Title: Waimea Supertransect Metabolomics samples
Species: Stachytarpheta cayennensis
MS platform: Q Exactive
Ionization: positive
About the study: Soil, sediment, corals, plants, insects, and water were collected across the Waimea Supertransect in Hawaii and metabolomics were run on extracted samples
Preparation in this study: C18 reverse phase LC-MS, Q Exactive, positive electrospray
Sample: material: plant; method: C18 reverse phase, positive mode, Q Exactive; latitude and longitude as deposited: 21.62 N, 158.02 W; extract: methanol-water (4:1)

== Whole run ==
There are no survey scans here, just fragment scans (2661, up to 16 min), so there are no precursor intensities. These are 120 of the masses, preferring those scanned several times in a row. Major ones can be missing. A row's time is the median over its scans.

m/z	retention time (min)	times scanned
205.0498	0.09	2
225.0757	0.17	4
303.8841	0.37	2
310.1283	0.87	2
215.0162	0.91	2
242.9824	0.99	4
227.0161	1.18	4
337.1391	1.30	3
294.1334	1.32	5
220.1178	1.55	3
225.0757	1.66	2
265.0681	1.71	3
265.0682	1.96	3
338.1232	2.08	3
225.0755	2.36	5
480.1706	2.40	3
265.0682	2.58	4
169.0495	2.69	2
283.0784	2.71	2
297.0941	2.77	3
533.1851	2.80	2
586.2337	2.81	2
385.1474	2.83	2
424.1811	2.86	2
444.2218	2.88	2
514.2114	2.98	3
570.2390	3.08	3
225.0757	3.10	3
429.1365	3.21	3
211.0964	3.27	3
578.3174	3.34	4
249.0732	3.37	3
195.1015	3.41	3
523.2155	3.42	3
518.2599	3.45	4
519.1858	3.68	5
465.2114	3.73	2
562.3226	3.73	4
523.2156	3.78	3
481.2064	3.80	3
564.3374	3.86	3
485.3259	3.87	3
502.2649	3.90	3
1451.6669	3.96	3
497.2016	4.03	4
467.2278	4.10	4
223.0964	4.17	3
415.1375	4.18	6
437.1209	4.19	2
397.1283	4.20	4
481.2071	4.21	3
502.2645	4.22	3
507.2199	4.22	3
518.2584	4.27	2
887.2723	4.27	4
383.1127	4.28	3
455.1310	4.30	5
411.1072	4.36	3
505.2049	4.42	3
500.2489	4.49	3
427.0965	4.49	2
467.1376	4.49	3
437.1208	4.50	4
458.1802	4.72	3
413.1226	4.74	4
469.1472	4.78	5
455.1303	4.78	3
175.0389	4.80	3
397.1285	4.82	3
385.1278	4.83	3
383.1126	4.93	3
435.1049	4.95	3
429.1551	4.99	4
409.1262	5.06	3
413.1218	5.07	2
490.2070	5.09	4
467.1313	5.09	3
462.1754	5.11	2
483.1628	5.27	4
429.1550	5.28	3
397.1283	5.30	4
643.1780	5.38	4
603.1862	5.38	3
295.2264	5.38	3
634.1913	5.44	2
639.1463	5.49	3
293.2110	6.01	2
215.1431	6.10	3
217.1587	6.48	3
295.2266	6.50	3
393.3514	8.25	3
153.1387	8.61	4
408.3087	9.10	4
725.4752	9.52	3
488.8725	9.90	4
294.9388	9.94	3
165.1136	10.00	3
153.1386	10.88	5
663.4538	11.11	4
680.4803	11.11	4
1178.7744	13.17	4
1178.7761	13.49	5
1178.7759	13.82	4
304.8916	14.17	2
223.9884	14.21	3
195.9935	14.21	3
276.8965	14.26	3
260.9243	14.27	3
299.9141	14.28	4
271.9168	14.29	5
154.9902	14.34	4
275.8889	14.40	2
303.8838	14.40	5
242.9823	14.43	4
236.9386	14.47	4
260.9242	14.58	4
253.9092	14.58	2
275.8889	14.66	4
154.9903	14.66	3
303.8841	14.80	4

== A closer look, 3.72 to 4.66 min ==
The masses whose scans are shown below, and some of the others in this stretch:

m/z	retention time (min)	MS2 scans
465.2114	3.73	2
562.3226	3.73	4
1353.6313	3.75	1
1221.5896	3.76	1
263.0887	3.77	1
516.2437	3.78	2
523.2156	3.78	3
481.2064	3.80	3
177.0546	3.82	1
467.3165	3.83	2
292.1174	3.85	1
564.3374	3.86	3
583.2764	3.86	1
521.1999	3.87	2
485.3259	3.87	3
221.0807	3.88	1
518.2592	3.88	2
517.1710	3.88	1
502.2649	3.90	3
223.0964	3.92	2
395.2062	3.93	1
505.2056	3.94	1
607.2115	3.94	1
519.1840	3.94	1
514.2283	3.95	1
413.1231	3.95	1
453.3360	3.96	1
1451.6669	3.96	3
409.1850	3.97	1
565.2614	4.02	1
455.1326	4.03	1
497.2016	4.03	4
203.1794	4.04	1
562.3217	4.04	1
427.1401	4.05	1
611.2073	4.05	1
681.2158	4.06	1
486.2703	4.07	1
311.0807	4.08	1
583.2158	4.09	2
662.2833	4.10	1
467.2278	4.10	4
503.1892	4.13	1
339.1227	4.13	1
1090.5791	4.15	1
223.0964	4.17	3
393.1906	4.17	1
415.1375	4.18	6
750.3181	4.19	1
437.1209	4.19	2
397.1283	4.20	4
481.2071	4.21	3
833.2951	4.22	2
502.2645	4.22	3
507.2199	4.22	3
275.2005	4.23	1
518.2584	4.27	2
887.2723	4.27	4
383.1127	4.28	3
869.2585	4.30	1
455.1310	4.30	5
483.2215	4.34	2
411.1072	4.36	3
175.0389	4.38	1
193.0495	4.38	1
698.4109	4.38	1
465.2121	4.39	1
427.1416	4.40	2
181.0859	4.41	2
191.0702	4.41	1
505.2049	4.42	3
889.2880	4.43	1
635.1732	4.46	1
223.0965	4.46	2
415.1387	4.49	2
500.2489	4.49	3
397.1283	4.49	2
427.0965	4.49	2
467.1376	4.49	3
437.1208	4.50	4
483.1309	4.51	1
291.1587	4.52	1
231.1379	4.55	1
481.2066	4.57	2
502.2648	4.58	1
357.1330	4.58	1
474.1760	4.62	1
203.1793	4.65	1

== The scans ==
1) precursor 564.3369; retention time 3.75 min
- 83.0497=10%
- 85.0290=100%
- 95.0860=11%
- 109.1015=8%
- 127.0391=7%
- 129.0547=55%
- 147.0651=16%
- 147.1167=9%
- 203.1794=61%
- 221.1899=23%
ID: C27H50NO11+; most likely C27H46O11 as [M+NH4]+. No structure assigned. Confidence 0.99.
Annotated peaks:
- 83.0497 C5H7O+
- 85.0290 C4H5O2+
- 95.0860 C7H11+
- 109.1015 C8H13+
- 127.0391 C6H7O3+
- 129.0547 C6H9O3+
- 147.0651 C6H11O4+
- 147.1167 C11H15+
- 203.1794 C15H23+
- 221.1899 C15H25O+

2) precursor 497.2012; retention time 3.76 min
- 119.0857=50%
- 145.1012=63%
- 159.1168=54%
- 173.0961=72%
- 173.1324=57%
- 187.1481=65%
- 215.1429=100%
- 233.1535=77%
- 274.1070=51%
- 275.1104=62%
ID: The ion is C24H33O11+. Confidence 0.92.
Annotated peaks:
- 119.0857 C9H11+
- 145.1012 C11H13+
- 159.1168 C12H15+
- 173.0961 C12H13O+
- 173.1324 C13H17+
- 187.1481 C14H19+
- 215.1429 C15H19O+
- 233.1535 C15H21O2+

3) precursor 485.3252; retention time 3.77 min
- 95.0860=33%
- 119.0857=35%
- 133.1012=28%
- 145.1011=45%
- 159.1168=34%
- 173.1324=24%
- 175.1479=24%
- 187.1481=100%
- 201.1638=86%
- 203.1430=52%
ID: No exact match. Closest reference: ilexgeninA, CC1CCC2(C(=O)O)CCC3(C)C(=CCC4C5(C)CCC(O)C(C)(C(=O)O)C5CCC43C)C2C1(C)O ([M+H]+ 503.3367), shifted by -18.0106 (-H2O). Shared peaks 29, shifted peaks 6. Ion formula C30H45O5+. Suggests water lost: an anhydro form, or an in-source dehydration ion of the same compound. The link is tentative.
Annotated peaks:
- 95.0860 C7H11+
- 119.0857 C9H11+
- 133.1012 C10H13+
- 145.1011 C11H13+
- 159.1168 C12H15+
- 173.1324 C13H17+
- 175.1479 C13H19+
- 187.1481 C14H19+
- 201.1638 C15H21+
- 203.1430 C14H19O+

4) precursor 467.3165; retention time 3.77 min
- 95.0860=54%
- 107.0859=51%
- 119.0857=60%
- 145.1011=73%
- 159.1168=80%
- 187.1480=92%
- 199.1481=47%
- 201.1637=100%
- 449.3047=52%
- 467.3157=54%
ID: Level 3: related to the [M+H-H2O]+ ion of Asiatic Acid, CC1CCC2(C(=O)O)CCC3(C)C(=CCC4C5(C)CC(O)C(O)C(C)(CO)C5CCC43C)C2C1C, with -H4 (-4.0313 Da). (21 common, 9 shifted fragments) Ion formula C30H43O4+. The scaffold is a hypothesis.
Annotated peaks:
- 95.0860 C7H11+
- 107.0859 C8H11+
- 119.0857 C9H11+
- 145.1011 C11H13+
- 159.1168 C12H15+
- 187.1480 C14H19+
- 199.1481 C15H19+
- 201.1637 C15H21+
- 449.3047 C30H41O3+ (loss of H2O)
- 467.3157 precursor

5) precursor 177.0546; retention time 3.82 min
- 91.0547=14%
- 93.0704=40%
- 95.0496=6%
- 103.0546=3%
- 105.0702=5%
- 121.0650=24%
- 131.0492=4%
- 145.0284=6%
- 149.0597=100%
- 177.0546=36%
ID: The ion is C10H9O3+. Confidence 1.00. Class: Benzofurans.
Annotated peaks:
- 91.0547 C7H7+ (loss of C3H2O3)
- 93.0704 C7H9+ (loss of C3O3)
- 95.0496 C6H7O+ (loss of C4H2O2)
- 105.0702 C8H9+ (loss of C2O3)
- 121.0650 C8H9O+ (loss of C2O2)
- 145.0284 C9H5O2+ (loss of CH4O)
- 149.0597 C9H9O2+ (loss of CO)
- 177.0546 precursor

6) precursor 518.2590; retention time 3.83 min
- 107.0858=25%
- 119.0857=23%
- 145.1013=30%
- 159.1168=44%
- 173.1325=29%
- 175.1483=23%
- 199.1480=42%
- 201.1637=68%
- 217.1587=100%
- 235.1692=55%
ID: C24H40NO11+; most likely C24H36O11 as [M+NH4]+. No structure assigned. Confidence 0.98.
Annotated peaks:
- 107.0858 C8H11+
- 119.0857 C9H11+
- 145.1013 C11H13+
- 159.1168 C12H15+
- 173.1325 C13H17+
- 175.1483 C13H19+
- 199.1480 C15H19+
- 201.1637 C15H21+
- 217.1587 C15H21O+
- 235.1692 C15H23O2+

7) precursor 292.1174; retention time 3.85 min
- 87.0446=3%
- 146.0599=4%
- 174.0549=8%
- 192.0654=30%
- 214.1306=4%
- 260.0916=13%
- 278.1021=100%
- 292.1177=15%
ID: C15H18NO5+; most likely C15H17NO5 as [M+H]+. No structure assigned. Confidence 0.87.
Annotated peaks:
- 146.0599 C9H8NO+
- 174.0549 C10H8NO2+
- 192.0654 C10H10NO3+
- 260.0916 C14H14NO4+ (loss of CH4O)
- 278.1021 C14H16NO5+ (loss of CH2)
- 292.1177 precursor

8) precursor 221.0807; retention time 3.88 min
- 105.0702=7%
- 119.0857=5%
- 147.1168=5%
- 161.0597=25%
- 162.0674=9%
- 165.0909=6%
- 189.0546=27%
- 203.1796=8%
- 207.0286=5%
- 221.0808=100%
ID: The ion is C12H13O4+. Confidence 1.00.
Annotated peaks:
- 105.0702 C8H9+
- 119.0857 C9H11+
- 161.0597 C10H9O2+ (loss of C2H4O2)
- 162.0674 C10H10O2+•
- 165.0909 C10H13O2+ (loss of C2O2)
- 189.0546 C11H9O3+ (loss of CH4O)
- 221.0808 precursor

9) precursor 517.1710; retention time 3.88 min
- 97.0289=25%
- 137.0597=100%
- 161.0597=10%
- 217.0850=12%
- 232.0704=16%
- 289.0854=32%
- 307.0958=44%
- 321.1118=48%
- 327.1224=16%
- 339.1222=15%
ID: The ion is C26H29O11+. Confidence 0.94.
Annotated peaks:
- 97.0289 C5H5O2+
- 137.0597 C8H9O2+
- 161.0597 C10H9O2+
- 321.1118 C20H17O4+
- 327.1224 C19H19O5+

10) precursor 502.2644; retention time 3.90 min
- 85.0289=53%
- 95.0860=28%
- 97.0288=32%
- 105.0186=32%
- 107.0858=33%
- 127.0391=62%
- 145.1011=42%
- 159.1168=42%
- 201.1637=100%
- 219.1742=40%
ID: C24H40NO10+; most likely C24H36O10 as [M+NH4]+. No structure assigned. Confidence 0.99. Class: Prenol lipids.
Annotated peaks:
- 85.0289 C4H5O2+
- 95.0860 C7H11+
- 97.0288 C5H5O2+
- 105.0186 C3H5O4+
- 107.0858 C8H11+
- 127.0391 C6H7O3+
- 145.1011 C11H13+
- 159.1168 C12H15+
- 201.1637 C15H21+
- 219.1742 C15H23O+

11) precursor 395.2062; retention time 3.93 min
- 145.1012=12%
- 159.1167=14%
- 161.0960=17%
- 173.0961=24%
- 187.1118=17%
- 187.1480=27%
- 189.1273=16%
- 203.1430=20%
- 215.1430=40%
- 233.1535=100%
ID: The ion is C21H31O7+. Confidence 0.98.
Annotated peaks:
- 145.1012 C11H13+
- 159.1167 C12H15+
- 161.0960 C11H13O+
- 173.0961 C12H13O+
- 187.1118 C13H15O+
- 187.1480 C14H19+
- 189.1273 C13H17O+
- 203.1430 C14H19O+
- 215.1430 C15H19O+
- 233.1535 C15H21O2+

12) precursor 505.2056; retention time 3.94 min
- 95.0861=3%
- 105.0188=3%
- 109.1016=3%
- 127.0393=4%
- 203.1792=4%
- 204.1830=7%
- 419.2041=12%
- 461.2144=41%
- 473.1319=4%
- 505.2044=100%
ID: C24H34NaO10+; most likely C24H34O10 as [M+Na]+. No structure assigned. Confidence 0.95.
Annotated peaks:
- 95.0861 C7H11+
- 105.0188 C3H5O4+
- 109.1016 C8H13+
- 127.0393 C6H7O3+
- 203.1792 C15H23+
- 419.2041 C21H32NaO7+ (loss of C3H2O3)
- 461.2144 C23H34NaO8+ (loss of CO2)
- 505.2044 precursor

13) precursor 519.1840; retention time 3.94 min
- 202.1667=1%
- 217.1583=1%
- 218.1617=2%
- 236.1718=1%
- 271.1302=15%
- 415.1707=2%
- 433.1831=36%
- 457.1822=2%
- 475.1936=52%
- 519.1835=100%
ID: C24H32NaO11+; most likely C24H32O11 as [M+Na]+. No structure assigned. Confidence 0.95.
Annotated peaks:
- 271.1302 C15H20NaO3+
- 433.1831 C21H30NaO8+ (loss of C3H2O3)
- 475.1936 C23H32NaO9+ (loss of CO2)
- 519.1835 precursor

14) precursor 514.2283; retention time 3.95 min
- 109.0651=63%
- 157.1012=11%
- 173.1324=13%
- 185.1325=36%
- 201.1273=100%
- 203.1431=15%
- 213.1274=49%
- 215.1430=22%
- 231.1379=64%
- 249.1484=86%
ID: Appears at about the same time as scan 13, and together they fit one molecule, C24H32O11, as [M+Na]+ there and [M+NH4]+ here. That would make the ion C24H36NO11+.
Annotated peaks:
- 109.0651 C7H9O+
- 157.1012 C12H13+
- 173.1324 C13H17+
- 185.1325 C14H17+
- 201.1273 C14H17O+
- 203.1431 C14H19O+
- 213.1274 C15H17O+
- 215.1430 C15H19O+
- 231.1379 C15H19O2+
- 249.1484 C15H21O3+

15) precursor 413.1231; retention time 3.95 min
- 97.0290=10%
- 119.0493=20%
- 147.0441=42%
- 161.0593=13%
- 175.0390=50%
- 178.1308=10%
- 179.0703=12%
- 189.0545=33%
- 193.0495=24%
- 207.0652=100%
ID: The ion is C22H21O8+. Confidence 0.98.
Annotated peaks:
- 97.0290 C5H5O2+
- 119.0493 C8H7O+
- 147.0441 C9H7O2+
- 161.0593 C10H9O2+
- 175.0390 C10H7O3+
- 179.0703 C10H11O3+
- 189.0545 C11H9O3+
- 193.0495 C10H9O4+
- 207.0652 C11H11O4+

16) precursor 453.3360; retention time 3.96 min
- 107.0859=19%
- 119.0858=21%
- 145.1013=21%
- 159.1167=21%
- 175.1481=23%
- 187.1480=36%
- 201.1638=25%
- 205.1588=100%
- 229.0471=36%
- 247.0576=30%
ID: The ion is C30H45O3+. Confidence 1.00. Class: Prenol lipids.
Annotated peaks:
- 107.0859 C8H11+
- 119.0858 C9H11+
- 145.1013 C11H13+
- 159.1167 C12H15+
- 175.1481 C13H19+
- 187.1480 C14H19+
- 201.1638 C15H21+
- 205.1588 C14H21O+

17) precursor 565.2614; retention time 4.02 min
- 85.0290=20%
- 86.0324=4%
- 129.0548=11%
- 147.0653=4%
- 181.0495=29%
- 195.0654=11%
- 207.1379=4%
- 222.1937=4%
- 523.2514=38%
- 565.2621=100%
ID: Losses from the precursor: C2H2O to 523.2514. Fragments with one fitting formula: 147.0653 C6H11O4+, 129.0548 C6H9O3+, 85.0290 C4H5O2+.

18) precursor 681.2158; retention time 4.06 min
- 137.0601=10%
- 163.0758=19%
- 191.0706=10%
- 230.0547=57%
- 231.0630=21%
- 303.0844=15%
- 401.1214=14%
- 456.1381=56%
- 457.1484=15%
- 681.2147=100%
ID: C33H38NaO14+; most likely C33H38O14 as [M+Na]+. No structure assigned. Confidence 0.91.
Annotated peaks:
- 137.0601 C8H9O2+
- 163.0758 C10H11O2+
- 191.0706 C11H11O3+
- 230.0547 C11H11NaO4+•
- 231.0630 C11H12NaO4+
- 303.0844 C14H16NaO6+
- 401.1214 C19H22NaO8+
- 457.1484 C22H26NaO9+
- 681.2147 precursor

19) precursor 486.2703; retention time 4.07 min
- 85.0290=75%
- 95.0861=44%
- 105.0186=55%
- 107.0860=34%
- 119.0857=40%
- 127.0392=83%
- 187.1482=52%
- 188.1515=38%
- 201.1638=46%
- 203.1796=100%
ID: C24H40NO9+; most likely C24H36O9 as [M+NH4]+. No structure assigned. Confidence 0.97. Class: Prenol lipids.
Annotated peaks:
- 85.0290 C4H5O2+
- 95.0861 C7H11+
- 105.0186 C3H5O4+
- 107.0860 C8H11+
- 119.0857 C9H11+
- 127.0392 C6H7O3+
- 187.1482 C14H19+
- 201.1638 C15H21+
- 203.1796 C15H23+

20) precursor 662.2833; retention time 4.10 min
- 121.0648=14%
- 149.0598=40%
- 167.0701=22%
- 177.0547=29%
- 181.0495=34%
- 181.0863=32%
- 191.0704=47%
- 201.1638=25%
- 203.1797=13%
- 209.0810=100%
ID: C33H44NO13+; most likely C33H40O13 as [M+NH4]+. No structure assigned. Confidence 0.96.
Annotated peaks:
- 121.0648 C8H9O+
- 149.0598 C9H9O2+
- 167.0701 C9H11O3+
- 177.0547 C10H9O3+
- 181.0495 C9H9O4+
- 181.0863 C10H13O3+
- 191.0704 C11H11O3+
- 201.1638 C15H21+
- 203.1797 C15H23+
- 209.0810 C11H13O4+

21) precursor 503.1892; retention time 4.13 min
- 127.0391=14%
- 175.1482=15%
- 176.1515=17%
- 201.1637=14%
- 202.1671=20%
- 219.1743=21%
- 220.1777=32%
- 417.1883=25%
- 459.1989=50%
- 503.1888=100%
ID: The ion is C24H32NaO10+. This ion alone may not settle the call. Confidence 0.96.
Annotated peaks:
- 127.0391 C6H7O3+
- 175.1482 C13H19+
- 201.1637 C15H21+
- 219.1743 C15H23O+
- 417.1883 C21H30NaO7+ (loss of C3H2O3)
- 459.1989 C23H32NaO8+ (loss of CO2)
- 503.1888 precursor

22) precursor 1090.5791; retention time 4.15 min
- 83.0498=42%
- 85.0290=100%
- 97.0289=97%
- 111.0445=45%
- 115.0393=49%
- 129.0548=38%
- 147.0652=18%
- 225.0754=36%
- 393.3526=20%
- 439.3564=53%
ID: C53H88NO22+; most likely C53H84O22 as [M+NH4]+. No structure assigned. Confidence 0.99. Class: Prenol lipids.
Annotated peaks:
- 83.0498 C5H7O+
- 85.0290 C4H5O2+
- 97.0289 C5H5O2+
- 111.0445 C6H7O2+
- 115.0393 C5H7O3+
- 129.0548 C6H9O3+
- 147.0652 C6H11O4+
- 225.0754 C11H13O5+
- 393.3526 C29H45+

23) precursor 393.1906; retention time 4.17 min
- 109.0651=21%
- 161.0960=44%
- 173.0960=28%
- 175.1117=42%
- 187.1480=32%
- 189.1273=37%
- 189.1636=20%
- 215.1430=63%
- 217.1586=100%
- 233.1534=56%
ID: C21H29O7+; most likely C21H28O7 as [M+H]+. No structure assigned. Confidence 0.76.
Annotated peaks:
- 109.0651 C7H9O+
- 161.0960 C11H13O+
- 173.0960 C12H13O+
- 175.1117 C12H15O+
- 187.1480 C14H19+
- 189.1273 C13H17O+
- 189.1636 C14H21+
- 215.1430 C15H19O+
- 217.1586 C15H21O+
- 233.1534 C15H21O2+

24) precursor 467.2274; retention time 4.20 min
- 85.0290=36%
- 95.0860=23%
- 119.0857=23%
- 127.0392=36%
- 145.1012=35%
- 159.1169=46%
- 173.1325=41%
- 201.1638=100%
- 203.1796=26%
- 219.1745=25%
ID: The ion is C24H35O9+. Confidence 0.99. Class: Prenol lipids.
Annotated peaks:
- 85.0290 C4H5O2+
- 95.0860 C7H11+
- 119.0857 C9H11+
- 127.0392 C6H7O3+
- 145.1012 C11H13+
- 159.1169 C12H15+
- 173.1325 C13H17+
- 201.1638 C15H21+
- 203.1796 C15H23+
- 219.1745 C15H23O+

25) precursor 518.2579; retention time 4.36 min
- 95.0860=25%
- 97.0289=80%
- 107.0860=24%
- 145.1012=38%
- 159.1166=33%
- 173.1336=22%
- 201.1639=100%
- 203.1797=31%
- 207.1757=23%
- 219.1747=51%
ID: C24H40NO11+; most likely C24H36O11 as [M+NH4]+. No structure assigned. Confidence 0.98.
Annotated peaks:
- 95.0860 C7H11+
- 97.0289 C5H5O2+
- 107.0860 C8H11+
- 145.1012 C11H13+
- 159.1166 C12H15+
- 173.1336 C13H17+
- 201.1639 C15H21+
- 203.1797 C15H23+
- 207.1757 C14H23O+
- 219.1747 C15H23O+

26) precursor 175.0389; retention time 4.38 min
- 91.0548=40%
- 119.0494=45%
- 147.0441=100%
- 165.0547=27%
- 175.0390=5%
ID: The ion is C10H7O3+. Confidence 1.00.
Annotated peaks:
- 91.0548 C7H7+ (loss of C3O3)
- 119.0494 C8H7O+ (loss of C2O2)
- 147.0441 C9H7O2+ (loss of CO)
- 175.0390 precursor

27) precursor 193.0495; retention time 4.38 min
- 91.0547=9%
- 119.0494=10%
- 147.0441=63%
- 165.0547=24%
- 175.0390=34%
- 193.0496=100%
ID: The ion is C10H9O4+. Confidence 1.00.
Annotated peaks:
- 91.0547 C7H7+
- 119.0494 C8H7O+ (loss of C2H2O3)
- 147.0441 C9H7O2+ (loss of CH2O2)
- 165.0547 C9H9O3+ (loss of CO)
- 175.0390 C10H7O3+ (loss of H2O)
- 193.0496 precursor

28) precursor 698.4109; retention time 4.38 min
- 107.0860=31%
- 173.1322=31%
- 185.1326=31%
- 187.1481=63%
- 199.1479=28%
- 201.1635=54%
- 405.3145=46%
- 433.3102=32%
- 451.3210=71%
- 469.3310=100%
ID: C36H60NO12+; most likely C36H56O12 as [M+NH4]+. No structure assigned. Confidence 0.99.
Ranked candidates for C36H56O12 [M+NH4]+:
- CC1(C)CCC2(C(=O)O)CCC3(C)C(=CCC4C5(C)CC(O)C(OC(=O)C(O)C(O)C(O)C(O)C=O)C(C)(CO)C5CCC43C)C2C1O: 0.07
- CC1(C)CCC2(C(=O)O)CCC3(C)C(=CCC4C5(C)C(O)C(O)C(OC6OC(C(=O)O)C(O)C(O)C6O)C(C)(CO)C5CCC43C)C2C1: 0.03
- none of these: 0.90
Annotated peaks:
- 107.0860 C8H11+
- 173.1322 C13H17+
- 185.1326 C14H17+
- 187.1481 C14H19+
- 199.1479 C15H19+
- 201.1635 C15H21+
- 469.3310 C30H45O4+

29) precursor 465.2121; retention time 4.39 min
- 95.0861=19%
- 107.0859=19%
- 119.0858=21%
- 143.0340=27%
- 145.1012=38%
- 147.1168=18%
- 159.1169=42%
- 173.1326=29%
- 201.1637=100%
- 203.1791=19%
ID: Ion formula probably C24H33O9+. Confidence 0.81.
Annotated peaks:
- 95.0861 C7H11+
- 107.0859 C8H11+
- 119.0858 C9H11+
- 143.0340 C6H7O4+
- 145.1012 C11H13+
- 147.1168 C11H15+
- 159.1169 C12H15+
- 173.1326 C13H17+
- 201.1637 C15H21+
- 203.1791 C15H23+

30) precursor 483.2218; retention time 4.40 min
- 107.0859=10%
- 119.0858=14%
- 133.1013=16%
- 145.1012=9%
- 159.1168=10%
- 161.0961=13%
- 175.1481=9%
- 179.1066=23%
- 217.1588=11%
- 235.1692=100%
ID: Comes out with scan 25, and together they fit one molecule, C24H36O11, as [M+NH4]+ there and [M+H-H2O]+ here. So this ion is probably C24H35O10+.
Annotated peaks:
- 107.0859 C8H11+
- 119.0858 C9H11+
- 133.1013 C10H13+
- 145.1012 C11H13+
- 159.1168 C12H15+
- 161.0961 C11H13O+
- 175.1481 C13H19+
- 179.1066 C11H15O2+
- 217.1588 C15H21O+
- 235.1692 C15H23O2+

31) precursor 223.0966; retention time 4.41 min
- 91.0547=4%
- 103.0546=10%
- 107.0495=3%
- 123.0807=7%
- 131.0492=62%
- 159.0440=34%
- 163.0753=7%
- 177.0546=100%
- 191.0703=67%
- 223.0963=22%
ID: C12H15O4+; most likely C12H14O4 as [M+H]+. No structure assigned. Confidence 0.91.
Ranked candidates for C12H14O4 [M+H]+:
- dimethyl 2-benzylpropanedioate, COC(=O)C(Cc1ccccc1)C(=O)OC: 0.06
- dimethyl 3,3a,6,6a-tetrahydropentalene-1,4-dicarboxylate, COC(=O)C1=CCC2C(C(=O)OC)=CCC12: 0.04
- none of these: 0.90
Annotated peaks:
- 91.0547 C7H7+
- 103.0546 C8H7+
- 123.0807 C8H11O+
- 131.0492 C9H7O+ (loss of C3H8O3)
- 159.0440 C10H7O2+
- 163.0753 C10H11O2+ (loss of C2H4O2)
- 177.0546 C10H9O3+ (loss of C2H6O)
- 191.0703 C11H11O3+ (loss of CH4O)
- 223.0963 precursor

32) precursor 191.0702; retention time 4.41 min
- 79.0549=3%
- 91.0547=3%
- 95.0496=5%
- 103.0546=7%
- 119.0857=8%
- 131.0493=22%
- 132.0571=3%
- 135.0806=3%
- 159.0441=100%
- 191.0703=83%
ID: The ion is C11H11O3+. Confidence 1.00.
Annotated peaks:
- 95.0496 C6H7O+ (loss of C5H4O2)
- 103.0546 C8H7+ (loss of C3H4O3)
- 119.0857 C9H11+ (loss of C2O3)
- 131.0493 C9H7O+ (loss of C2H4O2)
- 159.0441 C10H7O2+ (loss of CH4O)
- 191.0703 precursor

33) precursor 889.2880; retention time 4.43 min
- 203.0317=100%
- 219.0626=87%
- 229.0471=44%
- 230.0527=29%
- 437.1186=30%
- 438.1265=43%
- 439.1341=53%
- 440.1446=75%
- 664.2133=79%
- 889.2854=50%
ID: C44H50NaO18+; most likely C44H50O18 as [M+Na]+. No structure assigned. Confidence 0.77. Class: Furanoid lignans.
Ranked candidates for C44H50O18 [M+Na]+:
- COc1cc(C(=O)C(CO)Oc2c(OC)cc(C3OCC4C(c5cc(OC)c(OC(CO)C(=O)c6cc(OC)c(O)c(OC)c6)c(OC)c5)OCC34)cc2OC)cc(OC)c1O (in silico): 0.20
- none of these: 0.80
Annotated peaks:
- 203.0317 C9H8NaO4+
- 219.0626 C10H12NaO4+
- 229.0471 C11H10NaO4+
- 437.1186 C31H17O3+
- 438.1265 C31H18O3+•
- 439.1341 C31H19O3+
- 440.1446 C22H25NaO8+•
- 664.2133 C33H37NaO13+•
- 889.2854 precursor

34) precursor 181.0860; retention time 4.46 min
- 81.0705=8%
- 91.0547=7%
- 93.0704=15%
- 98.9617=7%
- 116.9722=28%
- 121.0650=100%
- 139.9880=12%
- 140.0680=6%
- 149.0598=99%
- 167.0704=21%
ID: The ion is C10H13O3+. Confidence 1.00.
Annotated peaks:
- 81.0705 C6H9+
- 91.0547 C7H7+ (loss of C3H6O3)
- 93.0704 C7H9+ (loss of C3H4O3)
- 121.0650 C8H9O+ (loss of C2H4O2)
- 149.0598 C9H9O2+ (loss of CH4O)
- 167.0704 C9H11O3+ (loss of CH2)

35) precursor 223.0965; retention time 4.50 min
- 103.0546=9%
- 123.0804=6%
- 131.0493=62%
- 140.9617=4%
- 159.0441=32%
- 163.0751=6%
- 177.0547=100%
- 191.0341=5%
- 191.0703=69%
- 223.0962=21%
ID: C12H15O4+; most likely C12H14O4 as [M+H]+. No structure assigned. Confidence 0.91.
Ranked candidates for C12H14O4 [M+H]+:
- dimethyl 2-benzylpropanedioate, COC(=O)C(Cc1ccccc1)C(=O)OC: 0.06
- dimethyl 3,3a,6,6a-tetrahydropentalene-1,4-dicarboxylate, COC(=O)C1=CCC2C(C(=O)OC)=CCC12: 0.04
- none of these: 0.90
Annotated peaks:
- 103.0546 C8H7+
- 123.0804 C8H11O+
- 131.0493 C9H7O+ (loss of C3H8O3)
- 159.0441 C10H7O2+
- 163.0751 C10H11O2+ (loss of C2H4O2)
- 177.0547 C10H9O3+ (loss of C2H6O)
- 191.0703 C11H11O3+ (loss of CH4O)
- 223.0962 precursor

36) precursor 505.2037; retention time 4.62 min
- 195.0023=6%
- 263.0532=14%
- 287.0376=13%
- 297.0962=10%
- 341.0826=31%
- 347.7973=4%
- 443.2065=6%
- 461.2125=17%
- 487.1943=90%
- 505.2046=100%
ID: C24H34NaO10+; most likely C24H34O10 as [M+Na]+. No structure assigned. Confidence 0.92. Class: Prenol lipids. This ion alone may not settle the call.
Annotated peaks:
- 263.0532 C11H12NaO6+
- 287.0376 C9H12NaO9+
- 487.1943 C24H32NaO9+ (loss of H2O)
- 505.2046 precursor

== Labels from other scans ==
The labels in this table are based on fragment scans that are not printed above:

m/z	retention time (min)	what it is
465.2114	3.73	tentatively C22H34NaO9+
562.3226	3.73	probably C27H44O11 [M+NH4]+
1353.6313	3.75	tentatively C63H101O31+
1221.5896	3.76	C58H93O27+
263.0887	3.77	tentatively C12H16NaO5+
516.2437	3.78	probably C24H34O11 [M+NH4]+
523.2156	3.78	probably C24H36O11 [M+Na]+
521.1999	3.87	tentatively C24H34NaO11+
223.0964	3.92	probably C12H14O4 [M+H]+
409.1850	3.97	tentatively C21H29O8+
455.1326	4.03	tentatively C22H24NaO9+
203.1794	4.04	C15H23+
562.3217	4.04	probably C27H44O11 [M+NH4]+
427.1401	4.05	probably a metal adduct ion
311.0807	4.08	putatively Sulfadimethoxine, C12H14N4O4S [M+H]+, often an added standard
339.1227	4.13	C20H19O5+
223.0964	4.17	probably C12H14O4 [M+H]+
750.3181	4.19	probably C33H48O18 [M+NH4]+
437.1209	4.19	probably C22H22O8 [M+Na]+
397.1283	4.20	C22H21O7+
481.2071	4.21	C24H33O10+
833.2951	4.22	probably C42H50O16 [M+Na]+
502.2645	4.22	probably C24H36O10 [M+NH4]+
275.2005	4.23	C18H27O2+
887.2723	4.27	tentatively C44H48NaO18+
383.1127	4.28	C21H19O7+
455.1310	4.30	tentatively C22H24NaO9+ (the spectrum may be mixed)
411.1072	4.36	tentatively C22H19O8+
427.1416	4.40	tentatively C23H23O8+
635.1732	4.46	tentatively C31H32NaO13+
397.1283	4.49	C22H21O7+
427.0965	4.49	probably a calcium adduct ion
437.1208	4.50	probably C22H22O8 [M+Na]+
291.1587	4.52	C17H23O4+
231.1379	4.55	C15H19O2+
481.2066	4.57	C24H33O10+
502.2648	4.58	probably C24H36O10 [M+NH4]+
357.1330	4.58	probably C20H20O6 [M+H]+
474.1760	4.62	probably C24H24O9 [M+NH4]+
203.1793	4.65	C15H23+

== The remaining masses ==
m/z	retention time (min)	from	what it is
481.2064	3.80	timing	probably [M+H-H2O]+ of the molecule that gives 516.2437 (C24H34O11)
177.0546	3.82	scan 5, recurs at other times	C10H9O3+ (perhaps background, or a peak's tail)
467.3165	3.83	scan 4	C30H43O4+
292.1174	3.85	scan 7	probably C15H17NO5 [M+H]+
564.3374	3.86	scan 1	probably C27H46O11 [M+NH4]+
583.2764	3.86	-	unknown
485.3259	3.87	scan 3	C30H45O5+
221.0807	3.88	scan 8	C12H13O4+
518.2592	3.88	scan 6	probably C24H36O11 [M+NH4]+
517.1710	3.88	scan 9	C26H29O11+
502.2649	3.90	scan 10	probably C24H36O10 [M+NH4]+
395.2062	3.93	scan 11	C21H31O7+
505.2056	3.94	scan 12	probably C24H34O10 [M+Na]+
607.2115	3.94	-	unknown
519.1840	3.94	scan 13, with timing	probably [M+Na]+ of the molecule that gives 514.2283 (C24H32O11)
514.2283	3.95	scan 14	probably C24H32O11 [M+NH4]+
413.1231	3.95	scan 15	C22H21O8+
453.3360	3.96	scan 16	C30H45O3+
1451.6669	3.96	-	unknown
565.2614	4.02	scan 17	unknown
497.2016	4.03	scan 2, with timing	probably [M+H]+ of the molecule that gives 514.2283 (C24H32O11)
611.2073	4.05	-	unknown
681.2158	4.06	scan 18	probably C33H38O14 [M+Na]+
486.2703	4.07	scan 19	probably C24H36O9 [M+NH4]+
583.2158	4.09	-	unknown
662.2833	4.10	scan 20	probably C33H40O13 [M+NH4]+
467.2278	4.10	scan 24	C24H35O9+
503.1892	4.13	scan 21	probably C24H32NaO10+
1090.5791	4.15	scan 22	probably C53H84O22 [M+NH4]+
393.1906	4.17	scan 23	probably C21H28O7 [M+H]+
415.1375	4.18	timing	probably [M+H]+ of the molecule that gives 437.1209 (C22H22O8)
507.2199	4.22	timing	probably [M+Na]+ of the molecule that gives 502.2645 (C24H36O10)
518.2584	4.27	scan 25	probably C24H36O11 [M+NH4]+
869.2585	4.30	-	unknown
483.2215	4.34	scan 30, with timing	probably [M+H]+ of the molecule that gives 505.2049 (C24H34O10)
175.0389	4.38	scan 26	C10H7O3+
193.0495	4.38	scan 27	C10H9O4+
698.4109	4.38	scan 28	probably C36H56O12 [M+NH4]+
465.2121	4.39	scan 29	tentatively C24H33O9+
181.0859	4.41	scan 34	C10H13O3+
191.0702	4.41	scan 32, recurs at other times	C11H11O3+ (perhaps background, or a peak's tail)
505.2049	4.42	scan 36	probably C24H34O10 [M+Na]+
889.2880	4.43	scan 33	probably C44H50O18 [M+Na]+
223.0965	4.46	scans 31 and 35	probably C12H14O4 [M+H]+
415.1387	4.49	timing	probably [M+H]+ of the molecule that gives 437.1208 (C22H22O8)
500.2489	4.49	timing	probably [M+NH4]+ of the molecule that gives 505.2049 (C24H34O10)
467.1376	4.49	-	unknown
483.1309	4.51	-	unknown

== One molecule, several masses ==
- At 3.78 min, 2 masses probably come from one molecule, C24H34O11: 516.2437 [M+NH4]+ and 481.2064 [M+H-H2O]+.
- At 3.95 min, 3 masses probably come from one molecule, C24H32O11: 514.2283 [M+NH4]+, 497.2016 [M+H]+ and 519.1840 [M+Na]+.
- At 4.19 min, 2 masses probably come from one molecule, C22H22O8: 437.1209 [M+Na]+ and 415.1375 [M+H]+.
- At 4.22 min, 2 masses probably come from one molecule, C24H36O10: 502.2645 [M+NH4]+ and 507.2199 [M+Na]+.
- At 4.42 min, 3 masses probably come from one molecule, C24H34O10: 505.2049 [M+Na]+, 483.2215 [M+H]+ and 500.2489 [M+NH4]+.
- At 4.50 min, 2 masses probably come from one molecule, C22H22O8: 437.1208 [M+Na]+ and 415.1387 [M+H]+.